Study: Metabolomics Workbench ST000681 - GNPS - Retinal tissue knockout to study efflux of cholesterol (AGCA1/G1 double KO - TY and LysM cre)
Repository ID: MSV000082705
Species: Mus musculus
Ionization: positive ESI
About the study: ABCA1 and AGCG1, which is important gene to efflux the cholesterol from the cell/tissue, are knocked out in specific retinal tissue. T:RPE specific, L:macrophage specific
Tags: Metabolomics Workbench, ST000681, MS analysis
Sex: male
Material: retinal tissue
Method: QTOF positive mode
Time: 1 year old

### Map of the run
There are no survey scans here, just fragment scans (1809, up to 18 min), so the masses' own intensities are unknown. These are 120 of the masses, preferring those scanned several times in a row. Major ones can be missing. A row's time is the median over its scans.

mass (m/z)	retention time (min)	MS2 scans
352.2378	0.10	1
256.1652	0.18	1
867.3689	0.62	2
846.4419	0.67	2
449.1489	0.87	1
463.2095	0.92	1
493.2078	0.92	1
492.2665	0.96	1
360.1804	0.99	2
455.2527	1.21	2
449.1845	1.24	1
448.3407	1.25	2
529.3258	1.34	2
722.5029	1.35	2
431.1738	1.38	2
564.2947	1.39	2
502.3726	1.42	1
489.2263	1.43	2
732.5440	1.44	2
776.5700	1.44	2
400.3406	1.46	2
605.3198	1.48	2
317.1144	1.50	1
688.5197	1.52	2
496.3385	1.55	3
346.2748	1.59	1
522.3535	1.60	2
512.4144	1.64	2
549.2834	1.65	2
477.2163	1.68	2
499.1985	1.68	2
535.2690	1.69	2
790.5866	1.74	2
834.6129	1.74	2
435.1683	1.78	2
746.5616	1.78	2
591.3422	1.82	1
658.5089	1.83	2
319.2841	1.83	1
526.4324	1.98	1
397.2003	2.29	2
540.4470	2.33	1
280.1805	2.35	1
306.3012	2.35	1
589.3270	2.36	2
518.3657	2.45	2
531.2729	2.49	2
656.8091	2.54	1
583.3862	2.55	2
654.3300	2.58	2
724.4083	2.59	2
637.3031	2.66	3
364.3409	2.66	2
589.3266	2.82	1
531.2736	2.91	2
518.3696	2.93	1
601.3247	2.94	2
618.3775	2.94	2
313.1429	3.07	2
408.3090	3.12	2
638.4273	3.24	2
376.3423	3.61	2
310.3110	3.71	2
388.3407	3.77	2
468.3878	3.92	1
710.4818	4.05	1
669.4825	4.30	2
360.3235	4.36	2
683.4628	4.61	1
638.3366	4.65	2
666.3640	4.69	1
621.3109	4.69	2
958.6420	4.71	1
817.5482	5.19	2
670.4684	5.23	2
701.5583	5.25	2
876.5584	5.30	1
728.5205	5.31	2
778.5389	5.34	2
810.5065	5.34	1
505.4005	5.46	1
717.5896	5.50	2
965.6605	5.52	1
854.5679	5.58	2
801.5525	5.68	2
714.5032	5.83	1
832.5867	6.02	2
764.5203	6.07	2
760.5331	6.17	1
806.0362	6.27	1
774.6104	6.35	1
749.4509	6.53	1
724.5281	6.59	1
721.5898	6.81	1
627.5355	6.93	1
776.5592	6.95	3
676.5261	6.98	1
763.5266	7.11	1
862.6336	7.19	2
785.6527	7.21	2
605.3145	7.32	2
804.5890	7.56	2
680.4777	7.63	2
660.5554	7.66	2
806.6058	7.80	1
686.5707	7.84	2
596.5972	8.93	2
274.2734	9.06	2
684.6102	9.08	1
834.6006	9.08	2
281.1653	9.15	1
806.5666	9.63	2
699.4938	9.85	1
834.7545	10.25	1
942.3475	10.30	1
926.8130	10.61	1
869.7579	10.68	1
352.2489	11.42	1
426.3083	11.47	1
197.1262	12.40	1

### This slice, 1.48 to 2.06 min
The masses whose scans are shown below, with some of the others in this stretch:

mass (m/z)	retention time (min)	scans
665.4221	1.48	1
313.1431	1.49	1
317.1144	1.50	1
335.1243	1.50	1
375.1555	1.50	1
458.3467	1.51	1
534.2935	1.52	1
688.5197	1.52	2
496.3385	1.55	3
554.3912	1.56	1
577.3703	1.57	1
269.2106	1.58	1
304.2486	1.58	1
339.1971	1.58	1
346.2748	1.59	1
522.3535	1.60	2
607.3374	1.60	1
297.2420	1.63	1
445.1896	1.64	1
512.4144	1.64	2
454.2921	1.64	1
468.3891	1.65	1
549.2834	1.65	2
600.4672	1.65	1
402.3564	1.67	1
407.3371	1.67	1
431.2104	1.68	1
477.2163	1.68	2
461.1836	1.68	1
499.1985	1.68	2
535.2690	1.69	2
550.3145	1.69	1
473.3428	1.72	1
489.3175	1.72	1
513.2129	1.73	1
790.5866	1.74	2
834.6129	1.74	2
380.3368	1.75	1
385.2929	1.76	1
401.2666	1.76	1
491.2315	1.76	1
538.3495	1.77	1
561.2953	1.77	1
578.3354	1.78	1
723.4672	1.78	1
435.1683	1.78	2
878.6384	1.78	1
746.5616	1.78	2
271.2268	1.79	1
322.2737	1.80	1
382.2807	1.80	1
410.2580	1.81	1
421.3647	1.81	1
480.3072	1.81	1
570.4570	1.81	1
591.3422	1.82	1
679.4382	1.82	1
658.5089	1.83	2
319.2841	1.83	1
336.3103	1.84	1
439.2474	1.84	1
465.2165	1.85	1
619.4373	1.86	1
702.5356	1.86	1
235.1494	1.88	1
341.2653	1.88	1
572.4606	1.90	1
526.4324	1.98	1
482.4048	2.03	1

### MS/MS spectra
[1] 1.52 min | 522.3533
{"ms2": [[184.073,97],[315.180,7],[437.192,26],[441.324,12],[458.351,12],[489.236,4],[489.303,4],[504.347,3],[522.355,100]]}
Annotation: Composition C26H53NO7P+; not identified further. (p = 1.00). Class: Glycerophospholipids.
Assigned peaks: 522.355: C26H53NO7P+ precursor; 184.073: C5H15NO4P+

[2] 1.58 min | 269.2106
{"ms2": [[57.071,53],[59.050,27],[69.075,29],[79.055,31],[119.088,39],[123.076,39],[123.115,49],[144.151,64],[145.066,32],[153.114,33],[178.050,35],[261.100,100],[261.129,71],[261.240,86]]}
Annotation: Best ion formula, uncertain: C16H29O3+. The call may need more than this one scan.

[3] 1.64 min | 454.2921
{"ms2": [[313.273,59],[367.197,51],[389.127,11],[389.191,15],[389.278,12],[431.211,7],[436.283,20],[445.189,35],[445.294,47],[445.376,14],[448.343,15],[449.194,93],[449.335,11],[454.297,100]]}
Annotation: Fragments are those of a lysophosphatidylethanolamine. Mass fits LPE 16:0, C21H44NO7P, as [M+H]+.
Assigned peaks: 454.297: C21H45NO7P+ precursor; 436.283: C21H43NO6P+ (H2O lost); 313.273: C19H37O3+

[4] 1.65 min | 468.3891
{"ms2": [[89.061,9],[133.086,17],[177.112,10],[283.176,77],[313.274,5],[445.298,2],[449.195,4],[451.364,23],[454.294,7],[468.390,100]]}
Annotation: Ion C24H54NO7+, likely [M+NH4]+ of C24H50O7; structure open. (p = 0.97). Class: Organooxygen compounds.
Possible structures for C24H50O7 [M+NH4]+ (probability): Hexaethylene glycol monododecyl ether, CCCCCCCCCCCCOCCOCCOCCOCCOCCOCCO: 0.45; CCCCCCCCCCC(C)OCCOCCOCCOCCOCCOCCO (in silico): 0.04; CCCCCCCC(CCCC)OCCOCCOCCOCCOCCOCCO: 0.03; not listed: 0.48
Assigned peaks: 468.390: C24H54NO7+ precursor; 451.364: C24H51O7+ (NH3 lost); 283.176: C12H27O7+

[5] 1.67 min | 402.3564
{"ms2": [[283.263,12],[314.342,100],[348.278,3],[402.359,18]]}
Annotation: Best ion formula, uncertain: C23H48NO4+. (p = 0.54).
Assigned peaks: 402.359: C23H48NO4+ precursor; 314.342: C20H44NO+ (C3H4O3 lost); 283.263: C18H35O2+

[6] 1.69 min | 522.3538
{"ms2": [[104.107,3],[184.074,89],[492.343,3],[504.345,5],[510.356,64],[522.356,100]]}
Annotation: lysophosphatidylcholine; LPC 18:1; C26H52NO7P; [M+H]+. Double-bond position and branching are not determined.
Assigned peaks: 522.356: C26H53NO7P+ precursor; 504.345: C26H51NO6P+ (H2O lost); 184.074: C5H15NO4P+

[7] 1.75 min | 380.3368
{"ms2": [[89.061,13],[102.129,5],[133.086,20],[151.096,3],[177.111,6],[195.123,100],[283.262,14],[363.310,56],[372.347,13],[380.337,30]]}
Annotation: [M+NH4]+ of C20H42O5; probably 3,6,9,12-Tetraoxatetracosan-1-ol, CCCCCCCCCCCCOCCOCCOCCOCCO or a near isomer. (p = 0.79). Class: Organooxygen compounds.
Assigned peaks: 380.337: C20H46NO5+ precursor; 363.310: C20H43O5+ (NH3 lost); 283.262: C18H35O2+; 195.123: C8H19O5+

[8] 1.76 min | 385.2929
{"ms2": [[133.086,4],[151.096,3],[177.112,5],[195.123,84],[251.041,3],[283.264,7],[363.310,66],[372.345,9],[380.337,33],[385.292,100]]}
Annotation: Comes out with scan 7, and the two masses fit one molecule, C20H42O5, as [M+NH4]+ there and [M+Na]+ here. [M+Na]+ of C20H42O5; probably 3,6,9,12-Tetraoxatetracosan-1-ol, CCCCCCCCCCCCOCCOCCOCCOCCO or a near isomer.

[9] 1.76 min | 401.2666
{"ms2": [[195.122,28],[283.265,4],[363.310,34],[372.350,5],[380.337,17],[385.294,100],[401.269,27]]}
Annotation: Elutes with scan 7, and the two masses fit one molecule, C20H42O5, as [M+NH4]+ there and [M+K]+ here. That would make the ion C20H42KO5+.

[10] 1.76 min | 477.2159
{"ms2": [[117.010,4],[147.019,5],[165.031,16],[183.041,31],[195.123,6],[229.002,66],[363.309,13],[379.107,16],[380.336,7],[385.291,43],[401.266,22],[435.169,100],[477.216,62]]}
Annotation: Best ion formula, uncertain: C22H39O7P2+. (p = 0.74).
Assigned peaks: 477.216: C22H39O7P2+ precursor; 435.169: C19H33O7P2+ (C3H6 lost); 379.107: C15H25O7P2+ (C7H14 lost); 229.002: C5H11O6P2+; 165.031: C5H10O4P+

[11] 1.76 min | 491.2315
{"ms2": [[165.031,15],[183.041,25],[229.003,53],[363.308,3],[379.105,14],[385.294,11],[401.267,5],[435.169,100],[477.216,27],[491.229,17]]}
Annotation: Best ion formula, uncertain: C23H41O7P2+. (p = 0.59).
Assigned peaks: 491.229: C23H41O7P2+ precursor; 477.216: C22H39O7P2+ (CH2 lost); 435.169: C19H33O7P2+ (C4H8 lost); 229.003: C5H11O6P2+; 165.031: C5H10O4P+

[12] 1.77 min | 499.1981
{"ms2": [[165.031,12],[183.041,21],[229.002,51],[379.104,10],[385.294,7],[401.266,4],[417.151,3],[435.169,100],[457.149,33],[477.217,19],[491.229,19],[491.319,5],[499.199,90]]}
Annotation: Best ion formula, uncertain: C22H38NaO7P2+. Another ion of the same compound would help confirm this. (p = 0.73).
Assigned peaks: 499.199: C22H38NaO7P2+ precursor; 379.104: C13H26NaO7P2+

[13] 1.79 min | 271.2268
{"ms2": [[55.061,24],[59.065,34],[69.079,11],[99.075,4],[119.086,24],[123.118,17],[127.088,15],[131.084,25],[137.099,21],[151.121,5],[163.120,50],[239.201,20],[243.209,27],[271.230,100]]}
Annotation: Losses from the precursor: CH4O to 239.201. Small ions: 123.118 C9H15+. No formula scored well. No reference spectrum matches.

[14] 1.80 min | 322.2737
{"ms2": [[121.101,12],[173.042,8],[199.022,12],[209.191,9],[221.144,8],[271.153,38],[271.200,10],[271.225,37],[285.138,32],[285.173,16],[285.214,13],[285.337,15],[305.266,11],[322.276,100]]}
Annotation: Composition C20H36NO2+; not identified further. Much of the strong signal is not assigned to this ion.

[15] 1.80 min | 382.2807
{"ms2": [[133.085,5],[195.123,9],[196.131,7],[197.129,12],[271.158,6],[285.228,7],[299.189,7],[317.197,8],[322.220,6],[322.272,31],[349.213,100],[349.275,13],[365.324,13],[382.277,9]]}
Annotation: Best ion formula, uncertain: C18H40NO7+. The call may need more than this one scan. Much of the strong signal is not assigned to this ion.

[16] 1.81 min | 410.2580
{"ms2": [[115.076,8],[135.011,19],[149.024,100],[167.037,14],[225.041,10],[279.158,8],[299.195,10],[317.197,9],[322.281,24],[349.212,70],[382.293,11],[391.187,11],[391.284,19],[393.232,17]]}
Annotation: Losses from the precursor: NH3 to 393.232. Small ions: 115.076 C6H11O2+. No formula scored well. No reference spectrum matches.

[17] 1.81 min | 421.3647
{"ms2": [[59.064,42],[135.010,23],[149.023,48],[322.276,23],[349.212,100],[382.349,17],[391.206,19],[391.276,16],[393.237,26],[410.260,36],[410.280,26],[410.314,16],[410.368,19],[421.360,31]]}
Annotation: Best ion formula, uncertain: C22H49N2O5+. Another ion of the same compound would help confirm this. Much of the strong signal is not assigned to this ion.

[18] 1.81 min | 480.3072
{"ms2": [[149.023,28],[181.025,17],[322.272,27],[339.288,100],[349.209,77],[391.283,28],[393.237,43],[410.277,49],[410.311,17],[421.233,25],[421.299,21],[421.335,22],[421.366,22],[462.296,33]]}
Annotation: Best ion formula, uncertain: C23H47NO7P+. This scan alone may not settle the call.

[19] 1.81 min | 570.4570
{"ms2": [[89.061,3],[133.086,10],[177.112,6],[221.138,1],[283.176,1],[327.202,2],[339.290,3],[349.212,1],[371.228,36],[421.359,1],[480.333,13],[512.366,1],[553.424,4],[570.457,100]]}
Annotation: Ion C29H64NO9+, likely [M+NH4]+ of C29H60O9; structure open. (p = 0.93).
Possible structures for C29H60O9 [M+NH4]+ (probability): CCCCCCCCCCCC(C)OCCOCCOCCOCCOCCOCCOCCOCCO: 0.23; CCCCCCCCCCCCCOCCOCCOCCOCCOCCOCCOCCOCCO: 0.06; CCCCCCC(CCCCCC)OCCOCCOCCOCCOCCOCCOCCOCCO (in silico): 0.03; not listed: 0.68
Assigned peaks: 570.457: C29H64NO9+ precursor; 371.228: C16H35O9+; 327.202: C14H31O8+; 283.176: C12H27O7+; 221.138: C10H21O5+; 177.112: C8H17O4+; 133.086: C6H13O3+

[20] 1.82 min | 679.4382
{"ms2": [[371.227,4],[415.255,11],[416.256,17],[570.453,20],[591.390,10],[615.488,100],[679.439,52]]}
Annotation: Best ion formula, uncertain: C33H68KO11+. Another ion of the same compound would help confirm this. Much of the strong signal is not assigned to this ion.

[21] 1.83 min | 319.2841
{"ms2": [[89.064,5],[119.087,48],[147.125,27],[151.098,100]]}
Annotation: Best ion formula, uncertain: C18H39O4+. Another ion of the same compound would help confirm this. Much of the strong signal is not assigned to this ion.

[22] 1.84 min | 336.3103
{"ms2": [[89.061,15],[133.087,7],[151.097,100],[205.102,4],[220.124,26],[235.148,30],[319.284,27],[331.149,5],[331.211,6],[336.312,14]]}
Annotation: Tentatively Triethylene Glycol Monododecyl Ether, CCCCCCCCCCCCOCCOCCOCCO or a related isomer (C18H38O4, [M+NH4]+). (p = 0.65). Class: Organooxygen compounds. This scan alone may not settle the call.
Assigned peaks: 336.312: C18H42NO4+ precursor; 319.284: C18H39O4+ (NH3 lost); 151.097: C6H15O4+

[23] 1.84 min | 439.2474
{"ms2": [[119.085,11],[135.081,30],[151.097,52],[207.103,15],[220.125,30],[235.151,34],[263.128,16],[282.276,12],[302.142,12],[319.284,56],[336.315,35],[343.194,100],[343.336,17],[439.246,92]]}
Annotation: Best ion formula, uncertain: C27H35O5+.

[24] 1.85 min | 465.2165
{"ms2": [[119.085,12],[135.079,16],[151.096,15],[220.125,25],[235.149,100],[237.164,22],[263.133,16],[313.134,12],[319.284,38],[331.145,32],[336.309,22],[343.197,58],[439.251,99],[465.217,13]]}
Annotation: Small ions: 119.085 C9H11+. No formula scored well. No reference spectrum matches.

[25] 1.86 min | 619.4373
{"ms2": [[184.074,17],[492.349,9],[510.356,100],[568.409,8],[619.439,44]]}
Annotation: Best ion formula, uncertain: C31H64NaO10+. Another ion of the same compound would help confirm this. Much of the strong signal is not assigned to this ion.

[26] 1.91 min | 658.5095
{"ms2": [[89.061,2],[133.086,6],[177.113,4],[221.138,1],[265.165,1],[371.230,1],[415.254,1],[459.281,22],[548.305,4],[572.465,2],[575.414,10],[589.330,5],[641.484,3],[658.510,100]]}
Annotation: Ion C33H72NO11+, likely [M+NH4]+ of C33H68O11; structure open. (p = 0.92).
Possible structures for C33H68O11 [M+NH4]+ (probability): CCCCCCCCCCCC(C)OCCOCCOCCOCCOCCOCCOCCOCCOCCOCCO: 0.13; C13-Alcohol-10-ethoxylate, CCCCCCCCCCCCCOCCOCCOCCOCCOCCOCCOCCOCCOCCOCCO: 0.07; not listed: 0.80
Assigned peaks: 658.510: C33H72NO11+ precursor; 641.484: C33H69O11+ (NH3 lost); 459.281: C20H43O11+; 415.254: C18H39O10+; 221.138: C10H21O5+; 177.113: C8H17O4+; 133.086: C6H13O3+

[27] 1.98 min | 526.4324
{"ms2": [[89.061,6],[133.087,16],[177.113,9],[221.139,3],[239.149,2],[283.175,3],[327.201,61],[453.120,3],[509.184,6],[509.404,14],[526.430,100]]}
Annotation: Ion C27H60NO8+, likely [M+NH4]+ of C27H56O8; structure open. (p = 0.92). Class: Organooxygen compounds.
Assigned peaks: 526.430: C27H60NO8+ precursor; 509.404: C27H57O8+ (NH3 lost); 327.201: C14H31O8+; 283.175: C12H27O7+

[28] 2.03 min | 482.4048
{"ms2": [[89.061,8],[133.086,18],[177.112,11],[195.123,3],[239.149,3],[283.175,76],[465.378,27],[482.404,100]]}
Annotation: Ion C25H56NO7+, likely [M+NH4]+ of C25H52O7; structure open. (p = 0.94). Class: Organooxygen compounds.
Possible structures for C25H52O7 [M+NH4]+ (probability): CCCCCCCCCCCCCOCCOCCOCCOCCOCCOCCO: 0.22; CCCCCCCCCCCC(C)OCCOCCOCCOCCOCCOCCO (in silico): 0.10; not listed: 0.68
Assigned peaks: 482.404: C25H56NO7+ precursor; 465.378: C25H53O7+ (NH3 lost); 283.175: C12H27O7+; 239.149: C10H23O6+

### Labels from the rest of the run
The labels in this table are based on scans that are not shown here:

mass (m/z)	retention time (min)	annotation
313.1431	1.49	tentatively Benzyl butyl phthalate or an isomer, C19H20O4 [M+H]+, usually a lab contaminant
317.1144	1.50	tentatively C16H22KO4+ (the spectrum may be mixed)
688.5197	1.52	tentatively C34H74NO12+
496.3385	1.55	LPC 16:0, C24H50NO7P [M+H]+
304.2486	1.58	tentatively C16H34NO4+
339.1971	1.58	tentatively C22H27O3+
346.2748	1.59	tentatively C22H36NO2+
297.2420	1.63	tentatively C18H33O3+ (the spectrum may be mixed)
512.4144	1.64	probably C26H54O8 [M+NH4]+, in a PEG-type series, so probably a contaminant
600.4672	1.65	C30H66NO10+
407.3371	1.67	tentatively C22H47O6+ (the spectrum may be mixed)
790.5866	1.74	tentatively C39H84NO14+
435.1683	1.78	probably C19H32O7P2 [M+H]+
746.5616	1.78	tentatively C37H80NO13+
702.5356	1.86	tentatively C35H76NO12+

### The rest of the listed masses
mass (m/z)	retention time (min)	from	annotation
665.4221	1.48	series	probably an ethoxylated polymer, in a series with steps of C2H4O
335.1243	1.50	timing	probably [M+Na]+ of the molecule that gives 313.1431 (tentatively Benzyl butyl phthalate or an isomer), usually a lab contaminant
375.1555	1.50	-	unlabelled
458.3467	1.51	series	probably an ethoxylated polymer, in a series with steps of C2H4O
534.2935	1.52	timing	probably [M+K]+ of the molecule that gives 496.3385 (LPC 16:0)
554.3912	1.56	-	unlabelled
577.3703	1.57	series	probably an ethoxylated polymer, in a series with steps of C2H4O
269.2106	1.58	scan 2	tentatively C16H29O3+
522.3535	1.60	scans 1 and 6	LPC 18:1, C26H52NO7P [M+H]+
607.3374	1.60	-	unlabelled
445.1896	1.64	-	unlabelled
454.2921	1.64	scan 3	LPE 16:0, C21H44NO7P [M+H]+
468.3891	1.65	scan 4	probably C24H50O7 [M+NH4]+, in a PEG-type series, so probably a contaminant
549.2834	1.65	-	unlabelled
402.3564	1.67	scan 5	tentatively C23H48NO4+
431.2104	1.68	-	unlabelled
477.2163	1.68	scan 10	tentatively C22H39O7P2+
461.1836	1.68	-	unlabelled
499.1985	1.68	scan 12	tentatively C22H38NaO7P2+
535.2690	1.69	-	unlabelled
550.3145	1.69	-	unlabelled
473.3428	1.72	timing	probably [M+Na]+ of the molecule that gives 468.3891 (C24H50O7), in a PEG-type series, so probably a contaminant
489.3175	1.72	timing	probably [M+K]+ of the molecule that gives 468.3891 (C24H50O7), in a PEG-type series, so probably a contaminant
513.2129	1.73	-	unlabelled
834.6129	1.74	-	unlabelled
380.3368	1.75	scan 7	likely 3,6,9,12-Tetraoxatetracosan-1-ol or an isomer, C20H42O5 [M+NH4]+, usually a lab contaminant
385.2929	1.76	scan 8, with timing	probably [M+Na]+ of the molecule that gives 380.3368 (likely 3,6,9,12-Tetraoxatetracosan-1-ol or an isomer), usually a lab contaminant
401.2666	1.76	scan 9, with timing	probably [M+K]+ of the molecule that gives 380.3368 (likely 3,6,9,12-Tetraoxatetracosan-1-ol or an isomer), usually a lab contaminant
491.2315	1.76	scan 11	tentatively C23H41O7P2+
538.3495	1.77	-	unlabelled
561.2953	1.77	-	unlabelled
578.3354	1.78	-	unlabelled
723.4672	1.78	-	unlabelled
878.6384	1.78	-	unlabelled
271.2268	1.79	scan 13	unlabelled
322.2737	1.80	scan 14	probably C20H36NO2+ (the spectrum may be mixed)
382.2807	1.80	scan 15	tentatively C18H40NO7+ (the spectrum may be mixed)
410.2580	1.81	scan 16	unlabelled
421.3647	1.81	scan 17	tentatively C22H49N2O5+ (the spectrum may be mixed)
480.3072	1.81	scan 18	tentatively C23H47NO7P+
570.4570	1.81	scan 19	probably C29H60O9 [M+NH4]+, in a PEG-type series, so probably a contaminant
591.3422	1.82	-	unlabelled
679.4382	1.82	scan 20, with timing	probably [M+K]+ of the molecule that gives 658.5089 (C33H68O11)
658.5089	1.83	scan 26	probably C33H68O11 [M+NH4]+
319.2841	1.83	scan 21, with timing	probably [M+H]+ of the molecule that gives 336.3103 (tentatively Triethylene Glycol Monododecyl Ether or an isomer), usually a lab contaminant
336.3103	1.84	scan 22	tentatively Triethylene Glycol Monododecyl Ether or an isomer, C18H38O4 [M+NH4]+, usually a lab contaminant
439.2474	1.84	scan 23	tentatively C27H35O5+
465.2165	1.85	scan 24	unlabelled
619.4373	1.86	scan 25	tentatively C31H64NaO10+ (the spectrum may be mixed)
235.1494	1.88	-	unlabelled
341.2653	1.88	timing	probably [M+Na]+ of the molecule that gives 336.3103 (tentatively Triethylene Glycol Monododecyl Ether or an isomer), usually a lab contaminant
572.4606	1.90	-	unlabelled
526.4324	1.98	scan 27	probably C27H56O8 [M+NH4]+, in a PEG-type series, so probably a contaminant
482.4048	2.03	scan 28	probably C25H52O7 [M+NH4]+, in a PEG-type series, so probably a contaminant

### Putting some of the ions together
- At 1.49 min, 2 masses probably come from one molecule, tentatively Benzyl butyl phthalate or an isomer (C19H20O4), usually a lab contaminant: 313.1431 [M+H]+ and 335.1243 [M+Na]+.
- At 1.55 min, 2 masses probably come from one molecule, LPC 16:0 (C24H50NO7P): 496.3385 [M+H]+ and 534.2935 [M+K]+.
- At 1.65 min, 3 masses probably come from one molecule, C24H50O7, in a PEG-type series, so probably a contaminant: 468.3891 [M+NH4]+, 473.3428 [M+Na]+ and 489.3175 [M+K]+.
- At 1.75 min, 3 masses probably come from one molecule, likely 3,6,9,12-Tetraoxatetracosan-1-ol or an isomer (C20H42O5), usually a lab contaminant: 380.3368 [M+NH4]+, 385.2929 [M+Na]+ and 401.2666 [M+K]+.
- At 1.83 min, 2 masses probably come from one molecule, C33H68O11: 658.5089 [M+NH4]+ and 679.4382 [M+K]+.
- At 1.84 min, 3 masses probably come from one molecule, tentatively Triethylene Glycol Monododecyl Ether or an isomer (C18H38O4), usually a lab contaminant: 336.3103 [M+NH4]+, 319.2841 [M+H]+ and 341.2653 [M+Na]+.